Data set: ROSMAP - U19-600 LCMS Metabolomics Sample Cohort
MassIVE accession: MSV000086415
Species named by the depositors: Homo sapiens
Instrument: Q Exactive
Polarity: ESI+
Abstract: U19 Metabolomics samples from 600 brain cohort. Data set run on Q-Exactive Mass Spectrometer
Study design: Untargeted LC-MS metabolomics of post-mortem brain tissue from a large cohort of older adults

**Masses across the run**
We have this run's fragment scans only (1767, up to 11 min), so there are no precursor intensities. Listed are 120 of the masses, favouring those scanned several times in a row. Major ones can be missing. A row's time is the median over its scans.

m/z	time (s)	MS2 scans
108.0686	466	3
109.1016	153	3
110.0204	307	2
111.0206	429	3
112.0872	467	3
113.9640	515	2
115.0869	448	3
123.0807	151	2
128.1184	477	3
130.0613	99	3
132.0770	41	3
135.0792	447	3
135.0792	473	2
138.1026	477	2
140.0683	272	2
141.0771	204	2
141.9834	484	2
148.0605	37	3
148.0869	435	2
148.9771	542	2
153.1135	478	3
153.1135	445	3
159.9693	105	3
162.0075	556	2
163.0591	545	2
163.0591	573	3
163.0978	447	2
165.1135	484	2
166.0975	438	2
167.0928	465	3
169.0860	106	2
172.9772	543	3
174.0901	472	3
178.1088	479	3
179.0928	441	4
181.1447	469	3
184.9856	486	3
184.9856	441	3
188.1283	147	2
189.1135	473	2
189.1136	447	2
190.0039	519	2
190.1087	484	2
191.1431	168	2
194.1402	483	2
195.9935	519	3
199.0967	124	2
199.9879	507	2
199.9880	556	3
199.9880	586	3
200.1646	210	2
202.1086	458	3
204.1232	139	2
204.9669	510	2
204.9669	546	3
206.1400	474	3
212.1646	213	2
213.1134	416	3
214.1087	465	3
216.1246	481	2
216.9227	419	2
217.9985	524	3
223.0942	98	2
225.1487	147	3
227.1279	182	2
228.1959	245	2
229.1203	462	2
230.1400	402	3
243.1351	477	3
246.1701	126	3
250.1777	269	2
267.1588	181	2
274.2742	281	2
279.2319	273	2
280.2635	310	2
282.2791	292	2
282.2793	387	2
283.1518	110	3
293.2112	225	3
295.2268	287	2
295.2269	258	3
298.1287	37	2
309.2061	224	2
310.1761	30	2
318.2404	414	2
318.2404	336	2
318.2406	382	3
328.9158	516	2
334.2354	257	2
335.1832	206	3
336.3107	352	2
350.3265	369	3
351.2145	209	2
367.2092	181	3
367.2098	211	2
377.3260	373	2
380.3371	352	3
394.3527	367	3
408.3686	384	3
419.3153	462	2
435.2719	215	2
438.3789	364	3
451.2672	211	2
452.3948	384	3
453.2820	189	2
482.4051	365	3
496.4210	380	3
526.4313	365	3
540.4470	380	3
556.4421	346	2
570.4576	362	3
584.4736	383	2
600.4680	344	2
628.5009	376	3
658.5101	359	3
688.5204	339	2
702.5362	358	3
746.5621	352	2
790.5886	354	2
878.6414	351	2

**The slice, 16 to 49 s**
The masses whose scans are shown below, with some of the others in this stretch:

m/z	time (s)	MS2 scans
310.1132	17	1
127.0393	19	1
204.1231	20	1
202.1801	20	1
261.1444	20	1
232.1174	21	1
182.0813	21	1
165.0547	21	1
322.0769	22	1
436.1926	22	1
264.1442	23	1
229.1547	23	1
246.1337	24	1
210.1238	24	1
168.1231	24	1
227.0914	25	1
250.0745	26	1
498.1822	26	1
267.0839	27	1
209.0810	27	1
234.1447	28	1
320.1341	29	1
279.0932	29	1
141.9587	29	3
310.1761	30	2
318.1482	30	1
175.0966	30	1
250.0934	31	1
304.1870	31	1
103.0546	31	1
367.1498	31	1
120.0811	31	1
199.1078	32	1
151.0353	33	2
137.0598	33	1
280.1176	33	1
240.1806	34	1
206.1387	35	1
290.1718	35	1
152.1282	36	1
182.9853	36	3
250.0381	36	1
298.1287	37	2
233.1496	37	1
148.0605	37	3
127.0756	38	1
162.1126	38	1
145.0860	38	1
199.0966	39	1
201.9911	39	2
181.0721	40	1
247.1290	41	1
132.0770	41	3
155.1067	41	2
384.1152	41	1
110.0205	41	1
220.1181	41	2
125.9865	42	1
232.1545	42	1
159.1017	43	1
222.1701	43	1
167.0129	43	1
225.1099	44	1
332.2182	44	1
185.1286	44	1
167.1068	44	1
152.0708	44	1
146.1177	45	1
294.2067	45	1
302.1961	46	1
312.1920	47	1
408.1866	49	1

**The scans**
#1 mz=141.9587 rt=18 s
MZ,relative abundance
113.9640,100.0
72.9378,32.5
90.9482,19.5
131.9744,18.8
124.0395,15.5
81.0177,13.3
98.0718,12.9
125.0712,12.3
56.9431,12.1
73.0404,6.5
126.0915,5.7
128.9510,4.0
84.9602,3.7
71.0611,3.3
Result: Likely iron adduct ion: FeC3H4NO2+. (p = 0.97)

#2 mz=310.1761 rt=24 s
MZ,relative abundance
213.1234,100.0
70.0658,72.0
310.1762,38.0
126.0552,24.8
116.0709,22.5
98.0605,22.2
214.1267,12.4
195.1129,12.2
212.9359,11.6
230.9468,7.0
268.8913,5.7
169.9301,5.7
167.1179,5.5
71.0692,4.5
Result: [M+H]+ of C15H23N3O4; probably Pro-Pro-Pro, O=C(O)C1CCCN1C(=O)C1CCCN1C(=O)C1CCCN1 or a near isomer. (p = 0.76). Likely class: Polypeptides.
Peak formulas, by exact mass: m/z 70.0658 C4H8N+ | m/z 98.0605 C5H8NO+ | m/z 116.0709 C5H10NO2+ (C10H14N2O2 lost) | m/z 126.0552 C6H8NO2+ (C9H16N2O2 lost) | m/z 167.1179 C9H15N2O+ (C6H9NO3 lost) | m/z 195.1129 C10H15N2O2+ (C5H9NO2 lost) | m/z 213.1234 C10H17N2O3+ (C5H7NO lost) | m/z 310.1762 C15H24N3O4+ precursor

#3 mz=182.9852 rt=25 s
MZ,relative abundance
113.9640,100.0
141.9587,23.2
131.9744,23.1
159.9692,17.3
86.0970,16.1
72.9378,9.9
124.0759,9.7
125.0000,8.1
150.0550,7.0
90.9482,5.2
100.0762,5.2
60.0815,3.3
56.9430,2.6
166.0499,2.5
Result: Reads as inorganic or metal-containing ion. (p = 0.80)

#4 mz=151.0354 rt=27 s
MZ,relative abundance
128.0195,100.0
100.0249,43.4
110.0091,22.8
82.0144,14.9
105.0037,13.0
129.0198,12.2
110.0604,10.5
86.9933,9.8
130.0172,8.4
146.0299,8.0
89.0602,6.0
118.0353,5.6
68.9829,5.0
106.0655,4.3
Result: Likely magnesium adduct ion: MgC5H7N2O2+. (p = 0.79)

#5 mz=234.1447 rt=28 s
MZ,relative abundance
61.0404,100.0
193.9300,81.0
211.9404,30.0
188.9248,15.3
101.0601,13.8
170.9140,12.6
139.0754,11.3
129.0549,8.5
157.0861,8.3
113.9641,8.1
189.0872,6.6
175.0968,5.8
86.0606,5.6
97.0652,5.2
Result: By mass alone: 157.0861 C8H13O3+, 129.0549 C6H9O3+, 101.0601 C5H9O2+, 97.0652 C6H9O+, 86.0606 C4H8NO+.

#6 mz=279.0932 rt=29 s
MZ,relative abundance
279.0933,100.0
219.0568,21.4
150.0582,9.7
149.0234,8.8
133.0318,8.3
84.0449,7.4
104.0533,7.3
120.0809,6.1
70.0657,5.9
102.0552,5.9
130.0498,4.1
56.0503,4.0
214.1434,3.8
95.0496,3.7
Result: By mass alone: 84.0449 C4H6NO+, 70.0657 C4H8N+.

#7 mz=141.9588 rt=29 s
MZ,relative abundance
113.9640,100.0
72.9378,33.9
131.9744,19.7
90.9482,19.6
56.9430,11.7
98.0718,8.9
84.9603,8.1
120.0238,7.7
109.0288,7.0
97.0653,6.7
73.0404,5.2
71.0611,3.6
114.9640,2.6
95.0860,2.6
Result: Reads as inorganic or metal-containing ion. (p = 0.80)

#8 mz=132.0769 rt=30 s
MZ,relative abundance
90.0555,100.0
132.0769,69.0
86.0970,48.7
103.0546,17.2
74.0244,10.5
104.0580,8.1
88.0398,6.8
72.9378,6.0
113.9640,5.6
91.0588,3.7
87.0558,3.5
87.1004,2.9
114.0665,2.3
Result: Likely Creatine, CN(CC(=O)O)C(=N)N (C4H9N3O2, [M+H]+). (p = 0.85). Likely class: Carboxylic acids and derivatives.
Structure candidates for C4H9N3O2 [M+H]+, most likely first: Creatine, CN(CC(=O)O)C(=N)N 85% | none of these 15%
Peak formulas, by exact mass: m/z 74.0244 C2H4NO2+ (C2H6N2 lost) | m/z 88.0398 C3H6NO2+ (CH4N2 lost) | m/z 90.0555 C3H8NO2+ (CH2N2 lost) | m/z 132.0769 C4H10N3O2+ precursor

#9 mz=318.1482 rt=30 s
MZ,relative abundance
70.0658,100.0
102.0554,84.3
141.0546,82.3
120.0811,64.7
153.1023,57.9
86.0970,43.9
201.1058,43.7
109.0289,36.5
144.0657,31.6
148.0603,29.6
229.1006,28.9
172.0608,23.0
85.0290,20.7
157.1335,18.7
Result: [M+H]+ of C13H23N3O4S; a weak lead is Pro-Met-Ala, CSCCC(NC(=O)C1CCCN1)C(=O)NC(C)C(=O)O or something close to it. (p = 0.60). Likely class: Carboxylic acids and derivatives.
Peak formulas, by exact mass: m/z 70.0658 C4H8N+ | m/z 85.0290 C4H5O2+ | m/z 86.0970 C5H12N+ | m/z 102.0554 C4H8NO2+ | m/z 109.0289 C6H5O2+ | m/z 120.0811 C8H10N+ (C5H14N2O4S lost) | m/z 141.0546 C7H9O3+ (C6H15N3OS lost) | m/z 144.0657 C6H10NO3+ (C7H14N2OS lost) | m/z 148.0603 C5H10NO4+ (C8H14N2S lost) | m/z 153.1023 C8H13N2O+ (C5H11NO3S lost) | m/z 157.1335 C8H17N2O+ (C5H7NO3S lost) | m/z 172.0608 C7H10NO4+ (C6H14N2S lost) | m/z 201.1058 C9H17N2OS+ (C4H7NO3 lost) | m/z 229.1006 C10H17N2O2S+ (C3H7NO2 lost)

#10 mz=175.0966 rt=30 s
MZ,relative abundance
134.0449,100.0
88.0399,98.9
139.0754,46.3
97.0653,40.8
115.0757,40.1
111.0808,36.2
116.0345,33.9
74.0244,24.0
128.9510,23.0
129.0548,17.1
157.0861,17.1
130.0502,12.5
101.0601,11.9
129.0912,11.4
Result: Ion C8H15O4+, likely [M+H]+ of C8H14O4; structure open. Some main peaks are unassigned, so the spectrum may be mixed.

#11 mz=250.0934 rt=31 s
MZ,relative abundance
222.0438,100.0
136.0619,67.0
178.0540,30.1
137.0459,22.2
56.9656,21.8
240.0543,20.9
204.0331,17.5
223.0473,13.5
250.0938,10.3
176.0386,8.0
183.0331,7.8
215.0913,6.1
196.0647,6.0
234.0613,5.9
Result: Composition C10H12N5O3+; not identified further. A better scan would help confirm this. Some main peaks are unassigned, so the spectrum may be mixed.

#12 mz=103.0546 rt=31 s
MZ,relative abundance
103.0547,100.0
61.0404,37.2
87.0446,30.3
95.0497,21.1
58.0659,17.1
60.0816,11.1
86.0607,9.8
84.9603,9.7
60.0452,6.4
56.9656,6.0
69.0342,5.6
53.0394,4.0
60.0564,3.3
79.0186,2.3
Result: Best ion formula, uncertain: C8H7+. This spectrum alone may not be enough to confirm it. Some main peaks are unassigned, so the spectrum may be mixed.

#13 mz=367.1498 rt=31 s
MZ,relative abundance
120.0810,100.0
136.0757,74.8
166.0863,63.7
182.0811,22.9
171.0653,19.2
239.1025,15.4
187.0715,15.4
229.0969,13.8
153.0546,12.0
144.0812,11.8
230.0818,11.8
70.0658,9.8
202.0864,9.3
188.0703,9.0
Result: Ion C17H23N2O7+, likely [M+H]+ of C17H22N2O7; structure open. A better scan would help confirm this. (p = 0.74).
Structure candidates for C17H22N2O7 [M+H]+, most likely first: Tryptophan 2-C-mannoside, NC(Cc1c(C2OC(CO)C(O)C(O)C2O)[nH]c2ccccc12)C(=O)O 23% | 1-beta-D-Glucopyranosyl-L-tryptophan, NC(Cc1cn(C2OC(CO)C(O)C(O)C2O)c2ccccc12)C(=O)O 6% | none of these 71%
Peak formulas, by exact mass: m/z 70.0658 C4H8N+ | m/z 120.0810 C8H10N+ | m/z 136.0757 C8H10NO+ | m/z 144.0812 C10H10N+ | m/z 153.0546 C8H9O3+ | m/z 166.0863 C9H12NO2+ | m/z 171.0653 C8H11O4+ (C9H12N2O3 lost) | m/z 182.0811 C9H12NO3+ (C8H11NO4 lost) | m/z 187.0715 C7H11N2O4+ (C10H12O3 lost) | m/z 188.0703 C11H10NO2+ (C6H13NO5 lost) | m/z 202.0864 C12H12NO2+ (C5H11NO5 lost) | m/z 229.0969 C13H13N2O2+ (C4H10O5 lost) | m/z 230.0818 C13H12NO3+ (C4H11NO4 lost) | m/z 239.1025 C11H15N2O4+ (C6H8O3 lost)

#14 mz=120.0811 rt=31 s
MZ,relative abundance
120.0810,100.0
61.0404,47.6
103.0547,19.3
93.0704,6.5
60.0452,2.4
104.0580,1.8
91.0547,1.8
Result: Composition C8H10N+; not identified further.

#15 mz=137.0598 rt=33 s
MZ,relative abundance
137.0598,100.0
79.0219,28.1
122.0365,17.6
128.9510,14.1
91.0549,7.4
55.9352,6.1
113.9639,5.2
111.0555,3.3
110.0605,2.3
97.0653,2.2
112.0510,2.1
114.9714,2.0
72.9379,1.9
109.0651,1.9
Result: Composition C8H9O2+; not identified further.

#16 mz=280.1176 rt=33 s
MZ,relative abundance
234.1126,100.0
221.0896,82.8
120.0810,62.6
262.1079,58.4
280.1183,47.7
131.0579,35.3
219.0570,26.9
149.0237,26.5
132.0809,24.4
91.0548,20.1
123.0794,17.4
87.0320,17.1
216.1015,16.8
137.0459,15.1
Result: Best ion formula, uncertain: C14H18NO5+. (p = 0.59).
Peak formulas, by exact mass: m/z 91.0548 C7H7+ (C7H11NO5 lost) | m/z 120.0810 C8H10N+ (C6H8O5 lost) | m/z 132.0809 C9H10N+ (C5H8O5 lost) | m/z 149.0237 C8H5O3+ (C6H13NO2 lost) | m/z 234.1126 C13H16NO3+ (CH2O2 lost) | m/z 262.1079 C14H16NO4+ (H2O lost) | m/z 280.1183 C14H18NO5+ precursor

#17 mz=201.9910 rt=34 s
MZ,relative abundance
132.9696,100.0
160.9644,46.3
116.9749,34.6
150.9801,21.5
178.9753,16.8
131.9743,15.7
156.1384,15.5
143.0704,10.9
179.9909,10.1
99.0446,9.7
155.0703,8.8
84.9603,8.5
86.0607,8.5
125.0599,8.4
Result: Reads as inorganic or metal-containing ion. (p = 0.80)

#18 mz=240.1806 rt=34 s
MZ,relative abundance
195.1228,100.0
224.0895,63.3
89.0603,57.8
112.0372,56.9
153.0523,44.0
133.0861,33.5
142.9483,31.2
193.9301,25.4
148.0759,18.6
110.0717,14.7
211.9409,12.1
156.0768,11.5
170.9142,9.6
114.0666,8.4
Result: Tentatively 3,6,9,12-Tetraoxatetradecan-1-ol, CCOCCOCCOCCOCCO (C10H22O5, [M+NH4]+).

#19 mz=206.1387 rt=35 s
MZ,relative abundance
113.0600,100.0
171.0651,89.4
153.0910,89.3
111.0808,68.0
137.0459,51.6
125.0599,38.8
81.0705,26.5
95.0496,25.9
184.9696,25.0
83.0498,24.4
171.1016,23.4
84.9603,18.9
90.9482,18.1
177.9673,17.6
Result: Best ion formula, uncertain: C9H20NO4+. (p = 0.81).
Peak formulas, by exact mass: m/z 81.0705 C6H9+ | m/z 83.0498 C5H7O+ | m/z 95.0496 C6H7O+ | m/z 111.0808 C7H11O+ | m/z 113.0600 C6H9O2+ | m/z 125.0599 C7H9O2+ | m/z 153.0910 C9H13O2+ (2 H2O + NH3 lost) | m/z 171.1016 C9H15O3+ (H2O + NH3 lost)

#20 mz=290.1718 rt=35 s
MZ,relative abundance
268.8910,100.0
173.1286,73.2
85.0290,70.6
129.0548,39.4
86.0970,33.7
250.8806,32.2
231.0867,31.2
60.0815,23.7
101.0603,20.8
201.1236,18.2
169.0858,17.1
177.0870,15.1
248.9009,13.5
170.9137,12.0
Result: Best ion formula, uncertain: C12H24N3O5+. A better scan would help confirm this. (p = 0.70).
Structure candidates for C12H23N3O5 [M+H]+, most likely first: Ile-Ser-Ala, CCC(C)C(N)C(=O)NC(CO)C(=O)NC(C)C(=O)O 29% | Leu-Ser-Ala, CC(C)CC(N)C(=O)NC(CO)C(=O)NC(C)C(=O)O 6% | none of these 65%
Peak formulas, by exact mass: m/z 60.0815 C3H10N+ | m/z 85.0290 C4H5O2+ | m/z 86.0970 C5H12N+ | m/z 101.0603 C5H9O2+ (C7H15N3O3 lost) | m/z 129.0548 C6H9O3+ (C6H15N3O2 lost) | m/z 169.0858 C9H13O3+ (C3H11N3O2 lost) | m/z 173.1286 C8H17N2O2+ (C4H7NO3 lost) | m/z 177.0870 C6H13N2O4+ (C6H11NO lost) | m/z 201.1236 C9H17N2O3+ (C3H7NO2 lost)

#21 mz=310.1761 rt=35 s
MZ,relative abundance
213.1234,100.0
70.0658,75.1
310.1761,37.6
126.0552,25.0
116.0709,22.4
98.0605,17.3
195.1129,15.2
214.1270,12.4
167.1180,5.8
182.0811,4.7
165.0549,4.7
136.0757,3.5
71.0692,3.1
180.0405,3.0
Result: [M+H]+ of C15H23N3O4; probably Pro-Pro-Pro, O=C(O)C1CCCN1C(=O)C1CCCN1C(=O)C1CCCN1 or a near isomer. (p = 0.78).
Peak formulas, by exact mass: m/z 70.0658 C4H8N+ | m/z 98.0605 C5H8NO+ | m/z 116.0709 C5H10NO2+ (C10H14N2O2 lost) | m/z 126.0552 C6H8NO2+ (C9H16N2O2 lost) | m/z 165.0549 C9H9O3+ (C6H15N3O lost) | m/z 167.1180 C9H15N2O+ (C6H9NO3 lost) | m/z 182.0811 C9H12NO3+ (C6H12N2O lost) | m/z 195.1129 C10H15N2O2+ (C5H9NO2 lost) | m/z 213.1234 C10H17N2O3+ (C5H7NO lost) | m/z 310.1761 C15H24N3O4+ precursor

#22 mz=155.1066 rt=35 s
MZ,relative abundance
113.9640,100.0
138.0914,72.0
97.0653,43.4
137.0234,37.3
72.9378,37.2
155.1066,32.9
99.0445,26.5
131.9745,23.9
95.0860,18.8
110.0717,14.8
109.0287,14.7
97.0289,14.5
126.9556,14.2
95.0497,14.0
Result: Ion C9H15O2+, likely [M+H]+ of C9H14O2; structure open. Some main peaks are unassigned, so the spectrum may be mixed.

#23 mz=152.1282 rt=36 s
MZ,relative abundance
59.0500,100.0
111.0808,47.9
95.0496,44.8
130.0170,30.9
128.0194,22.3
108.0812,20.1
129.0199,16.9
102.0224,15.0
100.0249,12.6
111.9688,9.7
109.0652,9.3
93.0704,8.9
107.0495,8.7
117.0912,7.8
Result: Ion C6H18NO3+, likely [M+NH4]+ of C6H14O3; structure open. Some main peaks are unassigned, so the spectrum may be mixed.

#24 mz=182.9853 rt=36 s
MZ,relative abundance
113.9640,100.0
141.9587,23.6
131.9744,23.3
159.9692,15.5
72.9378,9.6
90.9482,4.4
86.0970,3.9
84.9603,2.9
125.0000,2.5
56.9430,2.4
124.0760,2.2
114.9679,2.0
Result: Reads as inorganic or metal-containing ion. (p = 0.80)

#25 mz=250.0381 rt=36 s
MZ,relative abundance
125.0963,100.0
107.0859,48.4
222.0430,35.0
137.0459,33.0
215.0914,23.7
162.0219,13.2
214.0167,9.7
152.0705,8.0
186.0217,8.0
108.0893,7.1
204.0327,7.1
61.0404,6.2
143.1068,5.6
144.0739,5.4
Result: Best ion formula, uncertain: C8H12NO6S+. This ion alone may not settle the call. (p = 0.81).
Peak formulas, by exact mass: m/z 107.0859 C8H11+ (HNO6S lost) | m/z 137.0459 C4H9O5+ (C4H3NOS lost) | m/z 152.0705 C8H10NO2+ (H2O4S lost) | m/z 162.0219 C5H8NO3S+ (C3H4O3 lost) | m/z 186.0217 C7H8NO3S+ (CH2O2 + H2O lost) | m/z 204.0327 C7H10NO4S+ (CH2O2 lost) | m/z 214.0167 C8H8NO4S+ (2 H2O lost) | m/z 222.0430 C7H12NO5S+ (CO lost)

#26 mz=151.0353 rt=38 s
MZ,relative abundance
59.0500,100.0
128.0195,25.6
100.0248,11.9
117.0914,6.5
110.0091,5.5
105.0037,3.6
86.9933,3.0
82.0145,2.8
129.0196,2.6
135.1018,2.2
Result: Likely magnesium adduct ion: MgC5H7N2O2+. A better scan would help confirm this. (p = 0.77)

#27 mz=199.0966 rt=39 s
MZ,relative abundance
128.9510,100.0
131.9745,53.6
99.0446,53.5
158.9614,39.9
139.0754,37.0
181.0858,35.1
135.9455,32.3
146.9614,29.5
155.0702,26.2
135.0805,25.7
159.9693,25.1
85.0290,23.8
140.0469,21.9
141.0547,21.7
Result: Composition C10H15O4+; not identified further. A better scan would help confirm this. Some main peaks are unassigned, so the spectrum may be mixed.

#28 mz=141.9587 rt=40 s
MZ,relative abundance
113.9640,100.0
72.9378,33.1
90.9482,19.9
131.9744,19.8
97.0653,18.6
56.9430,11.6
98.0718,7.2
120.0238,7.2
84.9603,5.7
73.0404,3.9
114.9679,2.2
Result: Reads as inorganic or metal-containing ion. (p = 0.80)

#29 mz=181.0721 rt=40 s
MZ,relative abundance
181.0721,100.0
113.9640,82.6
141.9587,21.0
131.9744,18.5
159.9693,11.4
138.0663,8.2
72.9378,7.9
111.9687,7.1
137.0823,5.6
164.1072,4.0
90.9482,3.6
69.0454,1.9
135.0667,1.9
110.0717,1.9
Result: Composition C7H9N4O2+; not identified further. Some main peaks are unassigned, so the spectrum may be mixed.

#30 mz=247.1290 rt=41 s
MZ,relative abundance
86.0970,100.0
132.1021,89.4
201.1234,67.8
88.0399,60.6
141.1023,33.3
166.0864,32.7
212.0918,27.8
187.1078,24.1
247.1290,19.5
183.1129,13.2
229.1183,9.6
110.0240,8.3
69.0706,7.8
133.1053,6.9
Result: Ion C10H19N2O5+, likely [M+H]+ of C10H18N2O5; structure open. (p = 0.97). Likely class: Carboxylic acids and derivatives.
Structure candidates for C10H18N2O5 [M+H]+, most likely first: Asp-Ile, CCC(C)C(NC(=O)C(N)CC(=O)O)C(=O)O 23% | aspartylleucine, CC(C)CC(NC(=O)C(N)CC(=O)O)C(=O)O 15% | none of these 62%
Peak formulas, by exact mass: m/z 69.0706 C5H9+ (C5H10N2O5 lost) | m/z 86.0970 C5H12N+ (C5H7NO5 lost) | m/z 88.0399 C3H6NO2+ (C7H13NO3 lost) | m/z 110.0240 C5H4NO2+ | m/z 132.1021 C6H14NO2+ (C4H5NO3 lost) | m/z 141.1023 C7H13N2O+ (C3H6O4 lost) | m/z 166.0864 C9H12NO2+ | m/z 183.1129 C9H15N2O2+ (CH2O2 + H2O lost) | m/z 187.1078 C8H15N2O3+ (C2H4O2 lost) | m/z 201.1234 C9H17N2O3+ (CH2O2 lost) | m/z 212.0918 C10H14NO4+ (H2O + NH3 lost) | m/z 229.1183 C10H17N2O4+ (H2O lost) | m/z 247.1290 C10H19N2O5+ precursor

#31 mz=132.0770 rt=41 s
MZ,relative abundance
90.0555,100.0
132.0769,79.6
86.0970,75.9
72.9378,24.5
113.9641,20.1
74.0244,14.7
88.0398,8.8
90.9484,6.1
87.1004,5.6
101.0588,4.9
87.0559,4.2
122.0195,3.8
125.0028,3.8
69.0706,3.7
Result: Likely Creatine, CN(CC(=O)O)C(=N)N (C4H9N3O2, [M+H]+).

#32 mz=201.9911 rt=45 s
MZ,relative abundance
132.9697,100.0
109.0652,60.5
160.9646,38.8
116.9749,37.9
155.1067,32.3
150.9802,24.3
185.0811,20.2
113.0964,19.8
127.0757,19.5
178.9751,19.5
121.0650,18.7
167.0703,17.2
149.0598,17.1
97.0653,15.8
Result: No confident match or formula.

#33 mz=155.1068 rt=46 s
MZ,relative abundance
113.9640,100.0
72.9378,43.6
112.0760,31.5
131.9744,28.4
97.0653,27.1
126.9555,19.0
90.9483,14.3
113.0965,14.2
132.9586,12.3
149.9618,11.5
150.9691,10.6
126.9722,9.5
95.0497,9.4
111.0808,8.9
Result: Ion C9H15O2+, likely [M+H]+ of C9H14O2; structure open. Some main peaks are unassigned, so the spectrum may be mixed.

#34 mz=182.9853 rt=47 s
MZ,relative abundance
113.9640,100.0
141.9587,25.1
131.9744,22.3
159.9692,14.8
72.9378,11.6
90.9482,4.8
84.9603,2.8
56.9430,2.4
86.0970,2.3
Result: Reads as inorganic or metal-containing ion. (p = 0.80)

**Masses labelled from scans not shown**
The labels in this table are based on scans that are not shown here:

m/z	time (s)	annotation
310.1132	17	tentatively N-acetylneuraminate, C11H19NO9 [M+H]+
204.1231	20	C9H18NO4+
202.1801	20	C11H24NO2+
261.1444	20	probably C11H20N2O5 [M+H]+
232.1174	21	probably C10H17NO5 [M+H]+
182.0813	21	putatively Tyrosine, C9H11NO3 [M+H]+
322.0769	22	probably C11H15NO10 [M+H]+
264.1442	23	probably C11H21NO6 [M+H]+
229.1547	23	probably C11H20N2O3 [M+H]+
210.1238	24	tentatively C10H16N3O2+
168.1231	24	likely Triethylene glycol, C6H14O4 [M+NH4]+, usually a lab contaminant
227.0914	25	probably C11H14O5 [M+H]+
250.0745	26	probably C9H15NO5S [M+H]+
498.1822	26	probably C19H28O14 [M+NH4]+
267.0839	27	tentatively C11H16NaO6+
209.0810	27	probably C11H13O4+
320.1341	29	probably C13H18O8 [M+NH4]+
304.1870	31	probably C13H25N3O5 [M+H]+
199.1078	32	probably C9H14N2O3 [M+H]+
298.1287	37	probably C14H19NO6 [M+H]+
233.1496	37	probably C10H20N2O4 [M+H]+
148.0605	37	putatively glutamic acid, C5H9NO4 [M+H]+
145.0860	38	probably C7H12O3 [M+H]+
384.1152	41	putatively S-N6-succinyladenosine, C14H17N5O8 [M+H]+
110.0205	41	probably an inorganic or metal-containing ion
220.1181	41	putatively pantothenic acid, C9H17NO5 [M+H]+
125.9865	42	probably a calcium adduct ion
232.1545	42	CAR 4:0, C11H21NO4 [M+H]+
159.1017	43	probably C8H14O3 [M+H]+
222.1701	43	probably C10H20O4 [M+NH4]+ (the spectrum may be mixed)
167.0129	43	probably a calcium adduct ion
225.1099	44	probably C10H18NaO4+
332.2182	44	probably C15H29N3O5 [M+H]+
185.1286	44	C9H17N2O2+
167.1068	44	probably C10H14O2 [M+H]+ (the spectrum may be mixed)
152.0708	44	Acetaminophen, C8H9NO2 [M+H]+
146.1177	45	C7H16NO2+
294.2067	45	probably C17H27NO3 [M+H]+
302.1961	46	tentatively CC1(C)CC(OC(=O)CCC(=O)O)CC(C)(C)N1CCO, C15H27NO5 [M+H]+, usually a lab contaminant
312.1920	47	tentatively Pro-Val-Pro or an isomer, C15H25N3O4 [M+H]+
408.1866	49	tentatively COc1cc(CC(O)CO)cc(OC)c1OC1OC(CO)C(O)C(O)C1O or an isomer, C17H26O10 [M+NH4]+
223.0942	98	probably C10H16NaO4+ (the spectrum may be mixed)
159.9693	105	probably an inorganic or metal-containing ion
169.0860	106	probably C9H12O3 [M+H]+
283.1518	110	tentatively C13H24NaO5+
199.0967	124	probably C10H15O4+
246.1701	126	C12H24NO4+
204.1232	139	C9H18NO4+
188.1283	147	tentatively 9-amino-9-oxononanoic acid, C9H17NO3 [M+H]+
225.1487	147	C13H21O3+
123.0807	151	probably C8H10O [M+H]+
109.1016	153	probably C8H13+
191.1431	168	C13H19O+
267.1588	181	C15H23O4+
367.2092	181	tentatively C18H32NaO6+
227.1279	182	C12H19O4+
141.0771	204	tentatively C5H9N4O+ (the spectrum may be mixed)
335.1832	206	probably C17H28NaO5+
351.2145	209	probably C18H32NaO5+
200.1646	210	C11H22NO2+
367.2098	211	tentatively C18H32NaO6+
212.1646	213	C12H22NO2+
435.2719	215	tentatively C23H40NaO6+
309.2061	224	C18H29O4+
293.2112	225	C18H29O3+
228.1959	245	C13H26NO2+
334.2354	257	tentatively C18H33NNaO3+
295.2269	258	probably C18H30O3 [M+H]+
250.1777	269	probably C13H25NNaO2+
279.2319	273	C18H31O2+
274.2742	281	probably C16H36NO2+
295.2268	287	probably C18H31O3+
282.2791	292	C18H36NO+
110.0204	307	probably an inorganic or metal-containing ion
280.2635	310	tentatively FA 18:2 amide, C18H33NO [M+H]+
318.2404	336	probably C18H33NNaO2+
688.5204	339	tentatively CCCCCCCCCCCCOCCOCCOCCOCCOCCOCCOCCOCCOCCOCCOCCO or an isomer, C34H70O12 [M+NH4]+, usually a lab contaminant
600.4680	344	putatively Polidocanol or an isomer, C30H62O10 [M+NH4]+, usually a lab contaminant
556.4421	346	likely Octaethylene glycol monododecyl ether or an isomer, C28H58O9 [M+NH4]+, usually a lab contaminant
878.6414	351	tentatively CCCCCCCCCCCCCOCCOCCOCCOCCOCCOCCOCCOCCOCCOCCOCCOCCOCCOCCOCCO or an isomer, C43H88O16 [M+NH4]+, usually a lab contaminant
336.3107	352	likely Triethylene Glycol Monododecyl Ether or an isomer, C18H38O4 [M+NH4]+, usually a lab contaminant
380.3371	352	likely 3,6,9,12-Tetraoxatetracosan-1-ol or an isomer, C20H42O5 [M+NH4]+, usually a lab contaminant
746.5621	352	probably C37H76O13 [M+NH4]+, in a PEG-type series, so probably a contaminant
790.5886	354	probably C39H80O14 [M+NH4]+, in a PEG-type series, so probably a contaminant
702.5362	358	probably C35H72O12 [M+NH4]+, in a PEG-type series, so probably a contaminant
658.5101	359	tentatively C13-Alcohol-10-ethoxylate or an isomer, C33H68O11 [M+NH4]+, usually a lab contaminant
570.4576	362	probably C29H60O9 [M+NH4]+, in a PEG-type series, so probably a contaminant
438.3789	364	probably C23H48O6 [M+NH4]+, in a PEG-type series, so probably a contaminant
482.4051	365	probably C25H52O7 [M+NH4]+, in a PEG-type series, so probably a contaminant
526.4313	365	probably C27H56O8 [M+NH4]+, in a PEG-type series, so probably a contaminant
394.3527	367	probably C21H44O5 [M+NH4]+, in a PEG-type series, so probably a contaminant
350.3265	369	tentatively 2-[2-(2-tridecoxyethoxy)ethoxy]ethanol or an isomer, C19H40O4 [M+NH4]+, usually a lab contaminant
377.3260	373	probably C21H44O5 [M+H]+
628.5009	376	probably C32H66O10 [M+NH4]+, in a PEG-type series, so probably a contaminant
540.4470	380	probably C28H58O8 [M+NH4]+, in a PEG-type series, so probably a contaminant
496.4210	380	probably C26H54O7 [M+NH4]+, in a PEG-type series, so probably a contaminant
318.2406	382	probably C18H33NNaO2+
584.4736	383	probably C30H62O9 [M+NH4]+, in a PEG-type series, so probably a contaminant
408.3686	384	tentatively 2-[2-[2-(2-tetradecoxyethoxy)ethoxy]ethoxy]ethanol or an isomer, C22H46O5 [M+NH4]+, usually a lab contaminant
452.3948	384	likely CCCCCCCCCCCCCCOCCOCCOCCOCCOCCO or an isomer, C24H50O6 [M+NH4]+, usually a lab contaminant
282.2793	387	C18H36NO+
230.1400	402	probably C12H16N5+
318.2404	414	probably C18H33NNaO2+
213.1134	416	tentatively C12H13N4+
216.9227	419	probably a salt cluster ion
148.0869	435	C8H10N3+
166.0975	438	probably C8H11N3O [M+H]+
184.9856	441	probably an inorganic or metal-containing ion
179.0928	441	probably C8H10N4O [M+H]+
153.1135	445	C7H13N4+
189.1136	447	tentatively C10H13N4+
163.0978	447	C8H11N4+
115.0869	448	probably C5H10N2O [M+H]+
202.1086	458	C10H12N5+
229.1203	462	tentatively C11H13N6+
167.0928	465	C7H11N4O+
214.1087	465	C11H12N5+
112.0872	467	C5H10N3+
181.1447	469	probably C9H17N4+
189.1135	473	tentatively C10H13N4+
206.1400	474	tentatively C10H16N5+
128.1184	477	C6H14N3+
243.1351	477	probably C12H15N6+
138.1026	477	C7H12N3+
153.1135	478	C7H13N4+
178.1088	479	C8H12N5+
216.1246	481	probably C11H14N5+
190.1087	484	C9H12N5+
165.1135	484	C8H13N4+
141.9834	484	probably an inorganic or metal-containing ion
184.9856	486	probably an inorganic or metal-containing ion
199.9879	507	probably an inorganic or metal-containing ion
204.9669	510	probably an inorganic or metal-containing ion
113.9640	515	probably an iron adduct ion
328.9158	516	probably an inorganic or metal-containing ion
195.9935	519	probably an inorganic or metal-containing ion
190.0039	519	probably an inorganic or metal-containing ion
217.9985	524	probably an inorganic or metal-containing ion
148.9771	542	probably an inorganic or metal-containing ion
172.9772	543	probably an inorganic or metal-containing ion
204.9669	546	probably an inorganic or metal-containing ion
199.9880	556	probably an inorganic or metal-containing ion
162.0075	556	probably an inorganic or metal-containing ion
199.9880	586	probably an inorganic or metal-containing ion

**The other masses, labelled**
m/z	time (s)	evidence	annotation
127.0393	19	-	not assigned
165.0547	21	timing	probably [M+H-NH3]+ of the molecule that gives 182.0813 (putatively Tyrosine)
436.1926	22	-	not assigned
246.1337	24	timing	probably [M+H-H2O]+ of the molecule that gives 264.1442 (C11H21NO6)
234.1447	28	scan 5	not assigned
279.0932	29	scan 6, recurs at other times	not assigned (perhaps background, or a peak's tail)
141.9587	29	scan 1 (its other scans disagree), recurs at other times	probably an iron adduct ion (perhaps background, or a peak's tail)
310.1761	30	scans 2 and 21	likely Pro-Pro-Pro or an isomer, C15H23N3O4 [M+H]+
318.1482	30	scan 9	tentatively Pro-Met-Ala or an isomer, C13H23N3O4S [M+H]+
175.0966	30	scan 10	probably C8H14O4 [M+H]+ (the spectrum may be mixed)
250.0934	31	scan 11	probably C10H12N5O3+ (the spectrum may be mixed)
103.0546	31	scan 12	tentatively C8H7+ (the spectrum may be mixed)
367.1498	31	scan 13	probably C17H22N2O7 [M+H]+
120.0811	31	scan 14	probably C8H10N+
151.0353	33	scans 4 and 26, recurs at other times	probably a magnesium adduct ion (perhaps background, or a peak's tail)
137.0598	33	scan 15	probably C8H9O2+
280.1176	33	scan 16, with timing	probably [M+H-H2O]+ of the molecule that gives 298.1287 (C14H19NO6)
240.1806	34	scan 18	tentatively 3,6,9,12-Tetraoxatetradecan-1-ol, C10H22O5 [M+NH4]+, usually a lab contaminant
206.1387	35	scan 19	tentatively C9H20NO4+
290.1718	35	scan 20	tentatively C12H24N3O5+
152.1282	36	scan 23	probably C6H14O3 [M+NH4]+ (the spectrum may be mixed)
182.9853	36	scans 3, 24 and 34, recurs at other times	probably an inorganic or metal-containing ion (perhaps background, or a peak's tail)
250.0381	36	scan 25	tentatively C8H12NO6S+
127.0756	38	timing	probably [M+H-H2O]+ of the molecule that gives 145.0860 (C7H12O3)
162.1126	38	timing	probably [M+NH4]+ of the molecule that gives 145.0860 (C7H12O3)
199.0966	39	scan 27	probably C10H15O4+ (the spectrum may be mixed)
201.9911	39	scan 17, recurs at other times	probably an inorganic or metal-containing ion (perhaps background, or a peak's tail)
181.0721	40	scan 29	probably C7H9N4O2+ (the spectrum may be mixed)
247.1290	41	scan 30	probably C10H18N2O5 [M+H]+
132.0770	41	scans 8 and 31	likely Creatine, C4H9N3O2 [M+H]+
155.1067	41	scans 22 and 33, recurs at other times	probably C9H14O2 [M+H]+ (the spectrum may be mixed) (perhaps background, or a peak's tail)
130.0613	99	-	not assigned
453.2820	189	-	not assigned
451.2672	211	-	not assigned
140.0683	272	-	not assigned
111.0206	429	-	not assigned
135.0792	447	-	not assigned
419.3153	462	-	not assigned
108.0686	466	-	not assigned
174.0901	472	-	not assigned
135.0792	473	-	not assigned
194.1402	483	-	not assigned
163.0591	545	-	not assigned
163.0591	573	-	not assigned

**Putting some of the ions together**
- At 21 s, 2 masses probably come from one molecule, putatively Tyrosine (C9H11NO3): 182.0813 [M+H]+ and 165.0547 [M+H-NH3]+.
- At 23 s, 2 masses probably come from one molecule, C11H21NO6: 264.1442 [M+H]+ and 246.1337 [M+H-H2O]+.
- At 37 s, 2 masses probably come from one molecule, C14H19NO6: 298.1287 [M+H]+ and 280.1176 [M+H-H2O]+.
- At 38 s, 3 masses probably come from one molecule, C7H12O3: 145.0860 [M+H]+, 162.1126 [M+NH4]+ and 127.0756 [M+H-H2O]+.